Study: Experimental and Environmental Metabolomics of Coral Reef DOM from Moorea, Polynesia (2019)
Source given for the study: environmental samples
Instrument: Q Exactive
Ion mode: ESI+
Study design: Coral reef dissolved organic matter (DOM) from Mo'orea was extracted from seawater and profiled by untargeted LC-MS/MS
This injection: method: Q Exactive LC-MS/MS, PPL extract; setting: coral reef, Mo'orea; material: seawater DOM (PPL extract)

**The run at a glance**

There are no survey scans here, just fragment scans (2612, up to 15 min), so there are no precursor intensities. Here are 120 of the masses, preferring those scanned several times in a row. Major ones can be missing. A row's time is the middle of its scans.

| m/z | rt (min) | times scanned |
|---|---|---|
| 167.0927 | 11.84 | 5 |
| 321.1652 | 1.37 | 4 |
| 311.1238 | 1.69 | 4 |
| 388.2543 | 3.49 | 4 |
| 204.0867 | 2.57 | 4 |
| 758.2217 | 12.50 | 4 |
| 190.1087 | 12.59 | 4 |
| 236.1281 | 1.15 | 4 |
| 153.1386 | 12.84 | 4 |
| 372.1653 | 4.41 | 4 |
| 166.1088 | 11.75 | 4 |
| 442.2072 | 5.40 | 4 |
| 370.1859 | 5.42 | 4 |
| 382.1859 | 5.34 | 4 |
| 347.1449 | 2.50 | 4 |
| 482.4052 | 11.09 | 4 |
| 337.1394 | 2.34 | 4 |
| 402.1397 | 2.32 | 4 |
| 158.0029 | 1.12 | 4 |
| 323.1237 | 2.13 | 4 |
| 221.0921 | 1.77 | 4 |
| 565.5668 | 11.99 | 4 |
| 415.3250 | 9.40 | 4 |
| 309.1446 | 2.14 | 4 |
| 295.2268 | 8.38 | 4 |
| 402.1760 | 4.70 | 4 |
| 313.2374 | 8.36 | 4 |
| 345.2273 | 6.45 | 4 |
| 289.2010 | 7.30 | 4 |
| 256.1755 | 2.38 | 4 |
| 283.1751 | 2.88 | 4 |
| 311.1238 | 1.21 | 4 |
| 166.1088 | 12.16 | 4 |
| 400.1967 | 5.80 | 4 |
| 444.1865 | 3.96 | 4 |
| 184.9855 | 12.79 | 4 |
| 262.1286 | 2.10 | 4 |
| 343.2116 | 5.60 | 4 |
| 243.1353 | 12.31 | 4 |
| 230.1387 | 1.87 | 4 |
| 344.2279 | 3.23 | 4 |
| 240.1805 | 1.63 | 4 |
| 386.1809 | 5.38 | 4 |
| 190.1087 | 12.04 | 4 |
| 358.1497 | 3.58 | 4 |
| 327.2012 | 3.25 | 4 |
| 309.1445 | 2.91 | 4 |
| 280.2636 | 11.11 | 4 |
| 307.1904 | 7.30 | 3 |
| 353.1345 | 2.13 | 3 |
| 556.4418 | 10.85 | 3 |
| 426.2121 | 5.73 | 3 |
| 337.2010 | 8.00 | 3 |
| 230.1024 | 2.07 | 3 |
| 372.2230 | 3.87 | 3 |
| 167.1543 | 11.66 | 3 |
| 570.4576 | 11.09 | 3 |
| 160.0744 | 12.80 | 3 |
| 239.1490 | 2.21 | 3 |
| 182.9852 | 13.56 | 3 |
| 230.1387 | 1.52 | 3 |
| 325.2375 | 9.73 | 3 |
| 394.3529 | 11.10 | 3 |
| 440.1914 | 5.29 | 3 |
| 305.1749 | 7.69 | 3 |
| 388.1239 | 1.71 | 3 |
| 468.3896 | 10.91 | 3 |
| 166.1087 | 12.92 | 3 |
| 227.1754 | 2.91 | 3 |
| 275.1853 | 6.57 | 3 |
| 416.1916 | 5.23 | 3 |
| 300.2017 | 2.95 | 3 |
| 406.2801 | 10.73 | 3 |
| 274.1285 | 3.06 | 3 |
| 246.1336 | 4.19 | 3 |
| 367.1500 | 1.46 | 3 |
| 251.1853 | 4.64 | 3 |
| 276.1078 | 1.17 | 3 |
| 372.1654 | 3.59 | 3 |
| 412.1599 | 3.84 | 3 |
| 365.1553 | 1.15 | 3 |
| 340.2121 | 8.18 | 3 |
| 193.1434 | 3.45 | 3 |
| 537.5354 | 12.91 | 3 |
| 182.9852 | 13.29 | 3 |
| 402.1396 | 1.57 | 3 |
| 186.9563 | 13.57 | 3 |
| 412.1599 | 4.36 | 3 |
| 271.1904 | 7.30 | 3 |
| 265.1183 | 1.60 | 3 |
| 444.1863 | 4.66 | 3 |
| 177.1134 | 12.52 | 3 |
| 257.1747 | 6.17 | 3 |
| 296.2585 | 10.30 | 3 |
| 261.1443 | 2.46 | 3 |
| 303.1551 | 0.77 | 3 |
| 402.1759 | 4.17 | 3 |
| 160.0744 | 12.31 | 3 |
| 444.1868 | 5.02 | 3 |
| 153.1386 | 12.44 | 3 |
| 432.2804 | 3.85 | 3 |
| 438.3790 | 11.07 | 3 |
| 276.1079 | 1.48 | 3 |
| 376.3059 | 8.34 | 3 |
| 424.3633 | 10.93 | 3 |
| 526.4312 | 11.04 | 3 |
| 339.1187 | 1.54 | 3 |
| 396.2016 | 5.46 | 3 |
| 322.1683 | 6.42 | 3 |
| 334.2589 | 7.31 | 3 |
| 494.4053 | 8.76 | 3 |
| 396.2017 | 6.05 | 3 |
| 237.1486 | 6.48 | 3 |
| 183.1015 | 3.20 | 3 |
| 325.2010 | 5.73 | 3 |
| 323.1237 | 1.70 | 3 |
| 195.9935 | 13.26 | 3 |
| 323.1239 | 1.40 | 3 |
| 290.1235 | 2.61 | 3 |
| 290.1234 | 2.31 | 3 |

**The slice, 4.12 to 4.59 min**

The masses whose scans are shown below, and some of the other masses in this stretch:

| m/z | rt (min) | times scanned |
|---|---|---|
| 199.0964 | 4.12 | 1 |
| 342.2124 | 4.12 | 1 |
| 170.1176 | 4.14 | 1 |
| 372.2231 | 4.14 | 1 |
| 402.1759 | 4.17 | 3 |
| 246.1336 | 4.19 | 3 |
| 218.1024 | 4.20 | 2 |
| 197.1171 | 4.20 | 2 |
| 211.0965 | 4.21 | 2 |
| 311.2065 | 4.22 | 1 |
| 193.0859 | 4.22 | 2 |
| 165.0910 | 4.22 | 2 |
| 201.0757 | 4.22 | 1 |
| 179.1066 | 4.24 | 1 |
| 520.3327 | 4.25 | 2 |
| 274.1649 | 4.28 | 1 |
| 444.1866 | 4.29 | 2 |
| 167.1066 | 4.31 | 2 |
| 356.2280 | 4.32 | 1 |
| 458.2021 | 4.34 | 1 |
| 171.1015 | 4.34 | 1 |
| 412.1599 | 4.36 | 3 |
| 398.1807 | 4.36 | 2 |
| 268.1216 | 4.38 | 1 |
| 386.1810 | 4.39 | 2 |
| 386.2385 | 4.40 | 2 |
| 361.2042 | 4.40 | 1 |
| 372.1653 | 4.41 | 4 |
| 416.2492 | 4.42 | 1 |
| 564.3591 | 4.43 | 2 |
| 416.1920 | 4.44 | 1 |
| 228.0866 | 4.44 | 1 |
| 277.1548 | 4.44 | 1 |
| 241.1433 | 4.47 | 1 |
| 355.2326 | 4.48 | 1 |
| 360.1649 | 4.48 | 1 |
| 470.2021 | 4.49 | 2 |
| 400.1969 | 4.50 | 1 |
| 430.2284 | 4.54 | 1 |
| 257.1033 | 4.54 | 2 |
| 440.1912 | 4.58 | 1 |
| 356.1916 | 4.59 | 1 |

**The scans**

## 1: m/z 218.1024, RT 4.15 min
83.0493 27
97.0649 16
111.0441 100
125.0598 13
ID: Likely formula C9H12O5 ([M+NH4]+, ion C9H16NO5+). (p = 0.75).
Assigned peaks:
  83.0493 C5H7O+
  97.0649 C6H9O+
  111.0441 C6H7O2+
  125.0598 C7H9O2+ (loss of C2H7NO3)

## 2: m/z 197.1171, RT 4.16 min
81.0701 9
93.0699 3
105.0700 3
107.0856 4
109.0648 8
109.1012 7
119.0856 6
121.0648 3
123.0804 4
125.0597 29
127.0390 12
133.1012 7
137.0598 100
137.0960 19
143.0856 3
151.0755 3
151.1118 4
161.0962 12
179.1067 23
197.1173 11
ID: Composition C11H17O3+; not identified further. (p = 1.00).
Assigned peaks:
  81.0701 C6H9+
  109.0648 C7H9O+ (loss of C4H8O2)
  109.1012 C8H13+ (loss of C3H4O3)
  119.0856 C9H11+ (loss of C2H6O3)
  123.0804 C8H11O+ (loss of C3H6O2)
  125.0597 C7H9O2+ (loss of C4H8O)
  127.0390 C6H7O3+ (loss of C5H10)
  133.1012 C10H13+ (loss of CH2O2 + H2O)
  137.0598 C8H9O2+ (loss of C3H8O)
  137.0960 C9H13O+ (loss of C2H4O2)
  151.1118 C10H15O+ (loss of CH2O2)
  161.0962 C11H13O+ (loss of 2 H2O)
  179.1067 C11H15O2+ (loss of H2O)
  197.1173 precursor

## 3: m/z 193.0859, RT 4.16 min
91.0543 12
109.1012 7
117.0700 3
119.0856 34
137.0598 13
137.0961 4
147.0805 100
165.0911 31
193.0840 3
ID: Composition C11H13O3+; not identified further. (p = 1.00).
Assigned peaks:
  91.0543 C7H7+
  109.1012 C8H13+ (loss of C3O3)
  119.0856 C9H11+ (loss of C2H2O3)
  137.0598 C8H9O2+ (loss of C3H4O)
  137.0961 C9H13O+ (loss of C2O2)
  147.0805 C10H11O+ (loss of CH2O2)
  165.0911 C10H13O2+ (loss of CO)
  193.0840 precursor

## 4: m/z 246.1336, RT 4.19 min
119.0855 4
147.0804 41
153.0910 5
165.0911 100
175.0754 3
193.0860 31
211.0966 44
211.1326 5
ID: Likely formula C11H16O5 ([M+NH4]+, ion C11H20NO5+). (p = 0.98).
Assigned peaks:
  147.0804 C10H11O+
  153.0910 C9H13O2+ (loss of C2H7NO3)
  165.0911 C10H13O2+
  193.0860 C11H13O3+ (loss of 2 H2O + NH3)
  211.0966 C11H15O4+ (loss of H2O + NH3)

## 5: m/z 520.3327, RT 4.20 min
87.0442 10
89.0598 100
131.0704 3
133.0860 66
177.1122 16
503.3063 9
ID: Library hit: undecaethylene glycol; C22H46O12; [M+NH4]+; OCCOCCOCCOCCOCCOCCOCCOCCOCCOCCOCCO. (Organic oxygen compounds > Organooxygen compounds).
Assigned peaks:
  87.0442 C4H7O2+
  89.0598 C4H9O2+ (*CCOCCO)
  131.0704 C6H11O3+
  133.0860 C6H13O3+ (*CCOCCOCCO)
  177.1122 C8H17O4+ (*CCOCCOCCOCCO)
  503.3063 C22H47O12+ (loss of NH3)

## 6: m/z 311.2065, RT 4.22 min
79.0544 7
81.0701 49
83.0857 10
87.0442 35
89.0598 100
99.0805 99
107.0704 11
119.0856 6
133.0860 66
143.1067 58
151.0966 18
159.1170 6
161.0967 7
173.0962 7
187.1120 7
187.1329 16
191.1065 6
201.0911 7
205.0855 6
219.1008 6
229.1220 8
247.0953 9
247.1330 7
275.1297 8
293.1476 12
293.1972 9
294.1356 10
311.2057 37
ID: Likely formula C14H30O7 ([M+H]+, ion C14H31O7+). (p = 0.99).
Assigned peaks:
  79.0544 C6H7+
  81.0701 C6H9+
  83.0857 C6H11+
  87.0442 C4H7O2+
  89.0598 C4H9O2+
  99.0805 C6H11O+
  107.0704 C4H11O3+
  119.0856 C9H11+
  133.0860 C6H13O3+
  143.1067 C8H15O2+
  151.0966 C6H15O4+
  159.1170 C12H15+
  161.0967 C11H13O+
  311.2057 precursor

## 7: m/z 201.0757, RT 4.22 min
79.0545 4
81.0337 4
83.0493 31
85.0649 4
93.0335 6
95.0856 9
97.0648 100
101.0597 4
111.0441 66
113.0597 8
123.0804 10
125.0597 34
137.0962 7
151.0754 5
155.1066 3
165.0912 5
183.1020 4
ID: Comes out with scan 1, and the two masses fit one molecule, C9H12O5, as [M+NH4]+ there and [M+H]+ here. So this ion is probably C9H13O5+.
Assigned peaks:
  81.0337 C5H5O+
  83.0493 C5H7O+
  85.0649 C5H9O+
  93.0335 C6H5O+
  95.0856 C7H11+
  97.0648 C6H9O+
  111.0441 C6H7O2+ (loss of C3H6O3)
  113.0597 C6H9O2+ (loss of C3H4O3)
  123.0804 C8H11O+ (loss of CH2O4)
  125.0597 C7H9O2+ (loss of C2H4O3)

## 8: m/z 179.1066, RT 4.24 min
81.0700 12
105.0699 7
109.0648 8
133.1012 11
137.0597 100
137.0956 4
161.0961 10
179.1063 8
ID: Composition C11H15O2+; not identified further. (p = 1.00).
Assigned peaks:
  81.0700 C6H9+ (loss of C5H6O2)
  105.0699 C8H9+ (loss of C3H6O2)
  109.0648 C7H9O+ (loss of C4H6O)
  133.1012 C10H13+ (loss of CH2O2)
  137.0597 C8H9O2+ (loss of C3H6)
  137.0956 C9H13O+ (loss of C2H2O)
  161.0961 C11H13O+ (loss of H2O)
  179.1063 precursor

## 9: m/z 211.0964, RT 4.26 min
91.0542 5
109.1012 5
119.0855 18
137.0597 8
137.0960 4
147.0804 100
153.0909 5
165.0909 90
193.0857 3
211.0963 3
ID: Comes out with scan 4, and together they fit one molecule, C11H16O5, as [M+NH4]+ there and [M+H-H2O]+ here. The ion is then C11H15O4+.
Assigned peaks:
  91.0542 C7H7+
  109.1012 C8H13+
  119.0855 C9H11+ (loss of C2H4O4)
  137.0597 C8H9O2+ (loss of C3H6O2)
  137.0960 C9H13O+ (loss of C2H2O3)
  147.0804 C10H11O+ (loss of CH2O2 + H2O)
  153.0909 C9H13O2+ (loss of C2H2O2)
  165.0909 C10H13O2+ (loss of CH2O2)
  211.0963 precursor

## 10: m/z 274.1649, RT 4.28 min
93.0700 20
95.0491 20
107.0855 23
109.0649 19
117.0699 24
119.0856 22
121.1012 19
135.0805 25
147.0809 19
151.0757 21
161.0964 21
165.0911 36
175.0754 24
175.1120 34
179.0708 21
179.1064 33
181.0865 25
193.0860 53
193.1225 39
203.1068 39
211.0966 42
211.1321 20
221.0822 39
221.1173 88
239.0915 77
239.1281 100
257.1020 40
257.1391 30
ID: Likely formula C13H20O5 ([M+NH4]+, ion C13H24NO5+). (p = 0.90).
Assigned peaks:
  93.0700 C7H9+
  95.0491 C6H7O+
  107.0855 C8H11+
  109.0649 C7H9O+
  117.0699 C9H9+
  119.0856 C9H11+
  121.1012 C9H13+
  135.0805 C9H11O+
  147.0809 C10H11O+
  161.0964 C11H13O+
  165.0911 C10H13O2+
  175.0754 C11H11O2+
  175.1120 C12H15O+
  179.0708 C10H11O3+
  179.1064 C11H15O2+
  181.0865 C10H13O3+
  193.0860 C11H13O3+
  193.1225 C12H17O2+
  203.1068 C13H15O2+
  211.0966 C11H15O4+
  211.1321 C12H19O3+ (loss of CH5NO2)
  221.1173 C13H17O3+ (loss of 2 H2O + NH3)
  239.1281 C13H19O4+ (loss of H2O + NH3)
  257.1391 C13H21O5+ (loss of NH3)

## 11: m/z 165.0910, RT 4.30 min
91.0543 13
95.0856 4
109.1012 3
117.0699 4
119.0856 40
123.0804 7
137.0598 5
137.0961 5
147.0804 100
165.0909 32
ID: Composition C10H13O2+; not identified further. (p = 1.00).
Assigned peaks:
  91.0543 C7H7+ (loss of C3H6O2)
  119.0856 C9H11+ (loss of CH2O2)
  123.0804 C8H11O+ (loss of C2H2O)
  137.0598 C8H9O2+ (loss of C2H4)
  137.0961 C9H13O+ (loss of CO)
  147.0804 C10H11O+ (loss of H2O)
  165.0909 precursor

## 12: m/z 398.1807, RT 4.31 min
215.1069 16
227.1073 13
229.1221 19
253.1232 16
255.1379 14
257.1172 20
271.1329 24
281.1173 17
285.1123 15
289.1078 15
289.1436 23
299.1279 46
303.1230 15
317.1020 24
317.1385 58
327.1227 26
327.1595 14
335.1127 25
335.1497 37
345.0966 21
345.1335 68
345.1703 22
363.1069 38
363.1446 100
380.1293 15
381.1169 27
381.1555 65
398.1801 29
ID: Likely formula C19H24O8 ([M+NH4]+, ion C19H28NO8+). (p = 0.99).
Assigned peaks:
  215.1069 C14H15O2+
  229.1221 C15H17O2+
  253.1232 C17H17O2+
  255.1379 C17H19O2+
  257.1172 C16H17O3+
  271.1329 C17H19O3+
  281.1173 C18H17O3+
  285.1123 C17H17O4+
  289.1078 C16H17O5+
  289.1436 C17H21O4+
  299.1279 C18H19O4+
  303.1230 C17H19O5+
  317.1020 C17H17O6+
  317.1385 C18H21O5+
  327.1227 C19H19O5+
  335.1127 C17H19O7+
  335.1497 C18H23O6+ (loss of CH5NO2)
  345.1335 C19H21O6+ (loss of 2 H2O + NH3)
  363.1446 C19H23O7+ (loss of H2O + NH3)
  381.1555 C19H25O8+ (loss of NH3)
  398.1801 precursor

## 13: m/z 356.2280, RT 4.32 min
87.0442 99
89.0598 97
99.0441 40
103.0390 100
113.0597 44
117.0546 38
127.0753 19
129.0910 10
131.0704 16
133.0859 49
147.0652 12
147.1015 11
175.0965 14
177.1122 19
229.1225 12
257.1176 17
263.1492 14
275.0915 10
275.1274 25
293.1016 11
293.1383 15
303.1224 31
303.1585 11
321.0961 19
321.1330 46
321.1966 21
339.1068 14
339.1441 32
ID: Likely formula C15H30O8 ([M+NH4]+, ion C15H34NO8+). (p = 0.96).
Assigned peaks:
  87.0442 C4H7O2+
  89.0598 C4H9O2+
  99.0441 C5H7O2+
  103.0390 C4H7O3+
  113.0597 C6H9O2+
  117.0546 C5H9O3+
  127.0753 C7H11O2+
  129.0910 C7H13O2+
  131.0704 C6H11O3+
  133.0859 C6H13O3+
  147.0652 C6H11O4+
  147.1015 C7H15O3+
  175.0965 C8H15O4+
  177.1122 C8H17O4+
  263.1492 C12H23O6+

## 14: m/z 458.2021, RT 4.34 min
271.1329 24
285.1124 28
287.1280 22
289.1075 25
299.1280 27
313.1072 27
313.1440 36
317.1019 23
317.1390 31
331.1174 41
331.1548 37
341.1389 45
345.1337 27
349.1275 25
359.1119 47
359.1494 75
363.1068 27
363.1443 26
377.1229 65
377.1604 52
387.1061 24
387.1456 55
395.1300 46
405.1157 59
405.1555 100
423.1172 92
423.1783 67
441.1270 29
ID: Likely formula C21H28O10 ([M+NH4]+, ion C21H32NO10+). (p = 0.95).
Assigned peaks:
  299.1280 C18H19O4+
  313.1072 C18H17O5+
  313.1440 C19H21O4+
  317.1390 C18H21O5+
  331.1174 C18H19O6+
  331.1548 C19H23O5+
  341.1389 C20H21O5+
  345.1337 C19H21O6+
  349.1275 C18H21O7+
  359.1119 C19H19O7+
  359.1494 C20H23O6+
  363.1068 C18H19O8+
  363.1443 C19H23O7+
  377.1229 C19H21O8+
  377.1604 C20H25O7+
  405.1555 C21H25O8+ (loss of 2 H2O + NH3)

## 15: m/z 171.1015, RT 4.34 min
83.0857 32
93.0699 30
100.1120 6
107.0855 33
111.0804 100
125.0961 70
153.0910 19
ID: Likely formula C9H14O3 ([M+H]+, ion C9H15O3+). (p = 0.91). Class: Lactones.
Assigned peaks:
  83.0857 C6H11+ (loss of C3H4O3)
  93.0699 C7H9+ (loss of C2H6O3)
  107.0855 C8H11+ (loss of CH2O2 + H2O)
  111.0804 C7H11O+ (loss of C2H4O2)
  125.0961 C8H13O+ (loss of CH2O2)
  153.0910 C9H13O2+ (loss of H2O)

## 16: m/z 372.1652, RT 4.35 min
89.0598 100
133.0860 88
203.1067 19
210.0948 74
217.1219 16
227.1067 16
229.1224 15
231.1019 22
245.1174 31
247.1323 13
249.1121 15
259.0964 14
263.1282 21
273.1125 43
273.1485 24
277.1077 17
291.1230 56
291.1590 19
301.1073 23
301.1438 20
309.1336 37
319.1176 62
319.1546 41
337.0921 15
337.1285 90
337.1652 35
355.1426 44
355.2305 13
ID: Likely formula C17H22O8 ([M+NH4]+, ion C17H26NO8+). (p = 0.98).
Assigned peaks:
  89.0598 C4H9O2+
  133.0860 C6H13O3+
  203.1067 C13H15O2+
  217.1219 C14H17O2+
  227.1067 C15H15O2+
  229.1224 C15H17O2+
  231.1019 C14H15O3+
  245.1174 C15H17O3+
  247.1323 C15H19O3+
  249.1121 C14H17O4+
  259.0964 C15H15O4+
  263.1282 C15H19O4+
  273.1125 C16H17O4+
  277.1077 C15H17O5+
  291.1230 C16H19O5+
  301.1073 C17H17O5+
  309.1336 C16H21O6+ (loss of CH5NO2)
  319.1176 C17H19O6+ (loss of 2 H2O + NH3)
  337.1285 C17H21O7+ (loss of H2O + NH3)

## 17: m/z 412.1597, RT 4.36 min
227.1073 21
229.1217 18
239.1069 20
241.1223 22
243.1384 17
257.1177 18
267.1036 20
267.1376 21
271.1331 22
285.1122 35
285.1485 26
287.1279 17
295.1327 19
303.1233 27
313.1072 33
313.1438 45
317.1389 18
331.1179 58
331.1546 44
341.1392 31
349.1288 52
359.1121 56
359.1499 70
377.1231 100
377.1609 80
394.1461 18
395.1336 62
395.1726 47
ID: Likely formula C19H22O9 ([M+NH4]+, ion C19H26NO9+). (p = 0.91).
Assigned peaks:
  227.1073 C15H15O2+
  229.1217 C15H17O2+
  239.1069 C16H15O2+
  241.1223 C16H17O2+
  243.1384 C16H19O2+
  257.1177 C16H17O3+
  267.1376 C18H19O2+
  271.1331 C17H19O3+
  285.1122 C17H17O4+
  285.1485 C18H21O3+
  287.1279 C17H19O4+
  303.1233 C17H19O5+
  313.1072 C18H17O5+
  317.1389 C18H21O5+ (loss of CH5NO4)
  331.1179 C18H19O6+
  349.1288 C18H21O7+ (loss of CH5NO2)
  359.1121 C19H19O7+ (loss of 2 H2O + NH3)
  377.1231 C19H21O8+ (loss of H2O + NH3)
  395.1336 C19H23O9+ (loss of NH3)

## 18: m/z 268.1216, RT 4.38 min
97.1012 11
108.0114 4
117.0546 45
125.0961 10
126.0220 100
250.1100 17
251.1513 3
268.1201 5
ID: Likely formula C10H21NO5S ([M+H]+, ion C10H22NO5S+). (p = 0.96). Class: Fatty Acyls.
Assigned peaks:
  97.1012 C7H13+
  108.0114 C2H6NO2S+
  117.0546 C5H9O3+
  125.0961 C8H13O+
  126.0220 C2H8NO3S+
  250.1100 C10H20NO4S+ (loss of H2O)
  268.1201 precursor

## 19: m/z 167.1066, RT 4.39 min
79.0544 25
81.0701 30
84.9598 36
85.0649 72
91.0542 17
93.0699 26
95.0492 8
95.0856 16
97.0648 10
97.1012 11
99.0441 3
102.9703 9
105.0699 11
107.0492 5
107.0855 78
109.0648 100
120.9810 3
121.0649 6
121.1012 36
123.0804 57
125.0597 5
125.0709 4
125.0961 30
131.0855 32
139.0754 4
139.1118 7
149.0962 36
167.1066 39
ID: Composition C10H15O2+; not identified further. (p = 1.00).
Assigned peaks:
  79.0544 C6H7+ (loss of C4H8O2)
  81.0701 C6H9+ (loss of C4H6O2)
  85.0649 C5H9O+ (loss of C5H6O)
  91.0542 C7H7+ (loss of C3H8O2)
  93.0699 C7H9+ (loss of C3H6O2)
  95.0492 C6H7O+ (loss of C4H8O)
  95.0856 C7H11+ (loss of C3H4O2)
  97.0648 C6H9O+ (loss of C4H6O)
  97.1012 C7H13+ (loss of C3H2O2)
  105.0699 C8H9+ (loss of C2H6O2)
  107.0492 C7H7O+ (loss of C3H8O)
  107.0855 C8H11+ (loss of C2H4O2)
  109.0648 C7H9O+ (loss of C3H6O)
  121.0649 C8H9O+ (loss of C2H6O)
  121.1012 C9H13+ (loss of CH2O2)
  123.0804 C8H11O+ (loss of C2H4O)
  125.0597 C7H9O2+ (loss of C3H6)
  125.0961 C8H13O+ (loss of C2H2O)
  131.0855 C10H11+ (loss of 2 H2O)
  139.1118 C9H15O+ (loss of CO)
  149.0962 C10H13O+ (loss of H2O)
  167.1066 precursor

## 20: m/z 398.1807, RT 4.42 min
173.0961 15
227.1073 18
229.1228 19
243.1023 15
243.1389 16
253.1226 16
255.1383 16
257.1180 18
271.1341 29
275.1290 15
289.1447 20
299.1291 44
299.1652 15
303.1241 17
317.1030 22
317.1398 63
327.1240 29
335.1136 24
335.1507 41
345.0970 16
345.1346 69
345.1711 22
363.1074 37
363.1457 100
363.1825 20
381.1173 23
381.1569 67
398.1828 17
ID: Likely formula C19H24O8 ([M+NH4]+, ion C19H28NO8+).

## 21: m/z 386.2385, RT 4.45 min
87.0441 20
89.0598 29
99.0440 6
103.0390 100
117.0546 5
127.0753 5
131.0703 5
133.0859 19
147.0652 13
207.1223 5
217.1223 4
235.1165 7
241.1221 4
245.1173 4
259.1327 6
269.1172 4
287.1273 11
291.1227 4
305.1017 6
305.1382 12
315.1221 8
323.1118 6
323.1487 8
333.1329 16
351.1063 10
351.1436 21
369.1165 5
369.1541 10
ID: Likely formula C16H32O9 ([M+NH4]+, ion C16H36NO9+). (p = 0.98).
Assigned peaks:
  87.0441 C4H7O2+
  89.0598 C4H9O2+
  99.0440 C5H7O2+
  103.0390 C4H7O3+
  117.0546 C5H9O3+
  127.0753 C7H11O2+
  131.0703 C6H11O3+
  133.0859 C6H13O3+
  147.0652 C6H11O4+
  207.1223 C9H19O5+

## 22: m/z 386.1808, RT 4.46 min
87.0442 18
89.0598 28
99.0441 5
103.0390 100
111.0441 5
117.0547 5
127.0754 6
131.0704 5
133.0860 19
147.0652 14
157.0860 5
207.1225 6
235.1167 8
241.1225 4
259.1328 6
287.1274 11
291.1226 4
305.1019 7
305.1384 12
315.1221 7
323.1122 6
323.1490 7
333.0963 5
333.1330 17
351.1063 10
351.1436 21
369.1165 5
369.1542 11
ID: Likely formula C18H24O8 ([M+NH4]+, ion C18H28NO8+). (p = 0.97).
Assigned peaks:
  87.0442 C4H7O2+
  89.0598 C4H9O2+
  99.0441 C5H7O2+
  103.0390 C4H7O3+
  111.0441 C6H7O2+
  117.0547 C5H9O3+
  127.0754 C7H11O2+
  131.0704 C6H11O3+
  133.0860 C6H13O3+
  147.0652 C6H11O4+
  157.0860 C8H13O3+
  207.1225 C9H19O5+
  241.1225 C16H17O2+
  259.1328 C16H19O3+
  287.1274 C17H19O4+
  291.1226 C16H19O5+
  305.1019 C16H17O6+
  305.1384 C17H21O5+
  315.1221 C18H19O5+
  323.1122 C16H19O7+
  323.1490 C17H23O6+ (loss of CH5NO2)
  333.1330 C18H21O6+ (loss of 2 H2O + NH3)
  351.1436 C18H23O7+ (loss of H2O + NH3)
  369.1542 C18H25O8+ (loss of NH3)

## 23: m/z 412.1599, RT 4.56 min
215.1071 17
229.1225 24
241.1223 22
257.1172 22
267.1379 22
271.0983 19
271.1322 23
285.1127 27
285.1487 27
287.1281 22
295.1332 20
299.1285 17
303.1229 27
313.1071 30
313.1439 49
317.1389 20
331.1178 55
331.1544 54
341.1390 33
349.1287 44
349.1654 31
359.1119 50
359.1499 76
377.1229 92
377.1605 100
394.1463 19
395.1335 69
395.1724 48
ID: Likely formula C19H22O9 ([M+NH4]+, ion C19H26NO9+). (p = 0.90).
Assigned peaks:
  215.1071 C14H15O2+
  229.1225 C15H17O2+
  241.1223 C16H17O2+
  257.1172 C16H17O3+
  267.1379 C18H19O2+
  271.1322 C17H19O3+
  285.1127 C17H17O4+
  285.1487 C18H21O3+
  287.1281 C17H19O4+
  299.1285 C18H19O4+
  303.1229 C17H19O5+
  313.1071 C18H17O5+
  317.1389 C18H21O5+ (loss of CH5NO4)
  331.1178 C18H19O6+
  349.1287 C18H21O7+ (loss of CH5NO2)
  359.1119 C19H19O7+ (loss of 2 H2O + NH3)
  377.1229 C19H21O8+ (loss of H2O + NH3)
  395.1335 C19H23O9+ (loss of NH3)

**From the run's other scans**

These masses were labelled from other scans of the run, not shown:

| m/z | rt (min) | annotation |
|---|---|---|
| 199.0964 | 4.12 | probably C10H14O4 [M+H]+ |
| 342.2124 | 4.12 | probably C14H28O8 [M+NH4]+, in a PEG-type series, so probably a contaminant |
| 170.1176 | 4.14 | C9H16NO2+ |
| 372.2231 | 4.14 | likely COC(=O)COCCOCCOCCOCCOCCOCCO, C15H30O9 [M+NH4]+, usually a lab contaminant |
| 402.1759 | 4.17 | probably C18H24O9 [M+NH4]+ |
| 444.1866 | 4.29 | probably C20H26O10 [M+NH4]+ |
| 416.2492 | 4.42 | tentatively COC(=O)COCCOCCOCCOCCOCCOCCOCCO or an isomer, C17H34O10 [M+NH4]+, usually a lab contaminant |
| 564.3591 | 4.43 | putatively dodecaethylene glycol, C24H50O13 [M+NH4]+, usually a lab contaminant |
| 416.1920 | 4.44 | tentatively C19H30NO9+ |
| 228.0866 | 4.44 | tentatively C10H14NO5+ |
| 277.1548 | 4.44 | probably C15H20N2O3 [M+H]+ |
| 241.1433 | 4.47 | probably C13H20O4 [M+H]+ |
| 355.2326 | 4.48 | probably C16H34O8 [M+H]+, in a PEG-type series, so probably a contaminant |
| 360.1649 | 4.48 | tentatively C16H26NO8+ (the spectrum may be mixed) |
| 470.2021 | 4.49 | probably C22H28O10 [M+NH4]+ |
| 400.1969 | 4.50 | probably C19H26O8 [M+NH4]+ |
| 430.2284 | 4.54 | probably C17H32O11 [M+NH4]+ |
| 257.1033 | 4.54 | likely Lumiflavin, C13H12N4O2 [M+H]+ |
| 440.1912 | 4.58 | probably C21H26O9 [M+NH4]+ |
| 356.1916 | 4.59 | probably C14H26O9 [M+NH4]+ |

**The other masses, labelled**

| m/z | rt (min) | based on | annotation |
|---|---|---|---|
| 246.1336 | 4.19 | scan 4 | probably C11H16O5 [M+NH4]+ |
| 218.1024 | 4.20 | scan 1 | probably C9H12O5 [M+NH4]+ |
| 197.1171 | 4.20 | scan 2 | C11H17O3+ |
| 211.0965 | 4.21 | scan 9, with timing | probably [M+H-H2O]+ of the molecule that gives 246.1336 (C11H16O5) |
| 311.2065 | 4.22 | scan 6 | probably C14H30O7 [M+H]+, in a PEG-type series, so probably a contaminant |
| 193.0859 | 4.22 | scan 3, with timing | probably [M+H-2H2O]+ of the molecule that gives 246.1336 (C11H16O5) |
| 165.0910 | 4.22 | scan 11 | C10H13O2+ |
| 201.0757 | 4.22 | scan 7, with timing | probably [M+H]+ of the molecule that gives 218.1024 (C9H12O5) |
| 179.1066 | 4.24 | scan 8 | C11H15O2+ |
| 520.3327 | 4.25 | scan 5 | putatively undecaethylene glycol, C22H46O12 [M+NH4]+, usually a lab contaminant |
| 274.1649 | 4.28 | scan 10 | probably C13H20O5 [M+NH4]+ |
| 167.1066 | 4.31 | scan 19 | C10H15O2+ |
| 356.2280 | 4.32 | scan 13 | probably C15H30O8 [M+NH4]+ |
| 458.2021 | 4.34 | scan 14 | probably C21H28O10 [M+NH4]+ |
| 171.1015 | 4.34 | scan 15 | probably C9H14O3 [M+H]+ |
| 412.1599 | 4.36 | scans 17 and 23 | probably C19H22O9 [M+NH4]+ |
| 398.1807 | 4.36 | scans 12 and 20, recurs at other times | probably C19H24O8 [M+NH4]+ (perhaps background, or a peak's tail) |
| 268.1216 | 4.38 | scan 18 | probably C10H21NO5S [M+H]+ |
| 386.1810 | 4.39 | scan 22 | probably C18H24O8 [M+NH4]+ |
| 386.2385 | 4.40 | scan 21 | probably C16H32O9 [M+NH4]+, in a PEG-type series, so probably a contaminant |
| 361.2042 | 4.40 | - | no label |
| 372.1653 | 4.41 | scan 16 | probably C17H22O8 [M+NH4]+ |

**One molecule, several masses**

- At 4.19 min, 3 masses probably come from one molecule, C11H16O5: 246.1336 [M+NH4]+, 211.0965 [M+H-H2O]+ and 193.0859 [M+H-2H2O]+.
- At 4.20 min, 2 masses probably come from one molecule, C9H12O5: 218.1024 [M+NH4]+ and 201.0757 [M+H]+.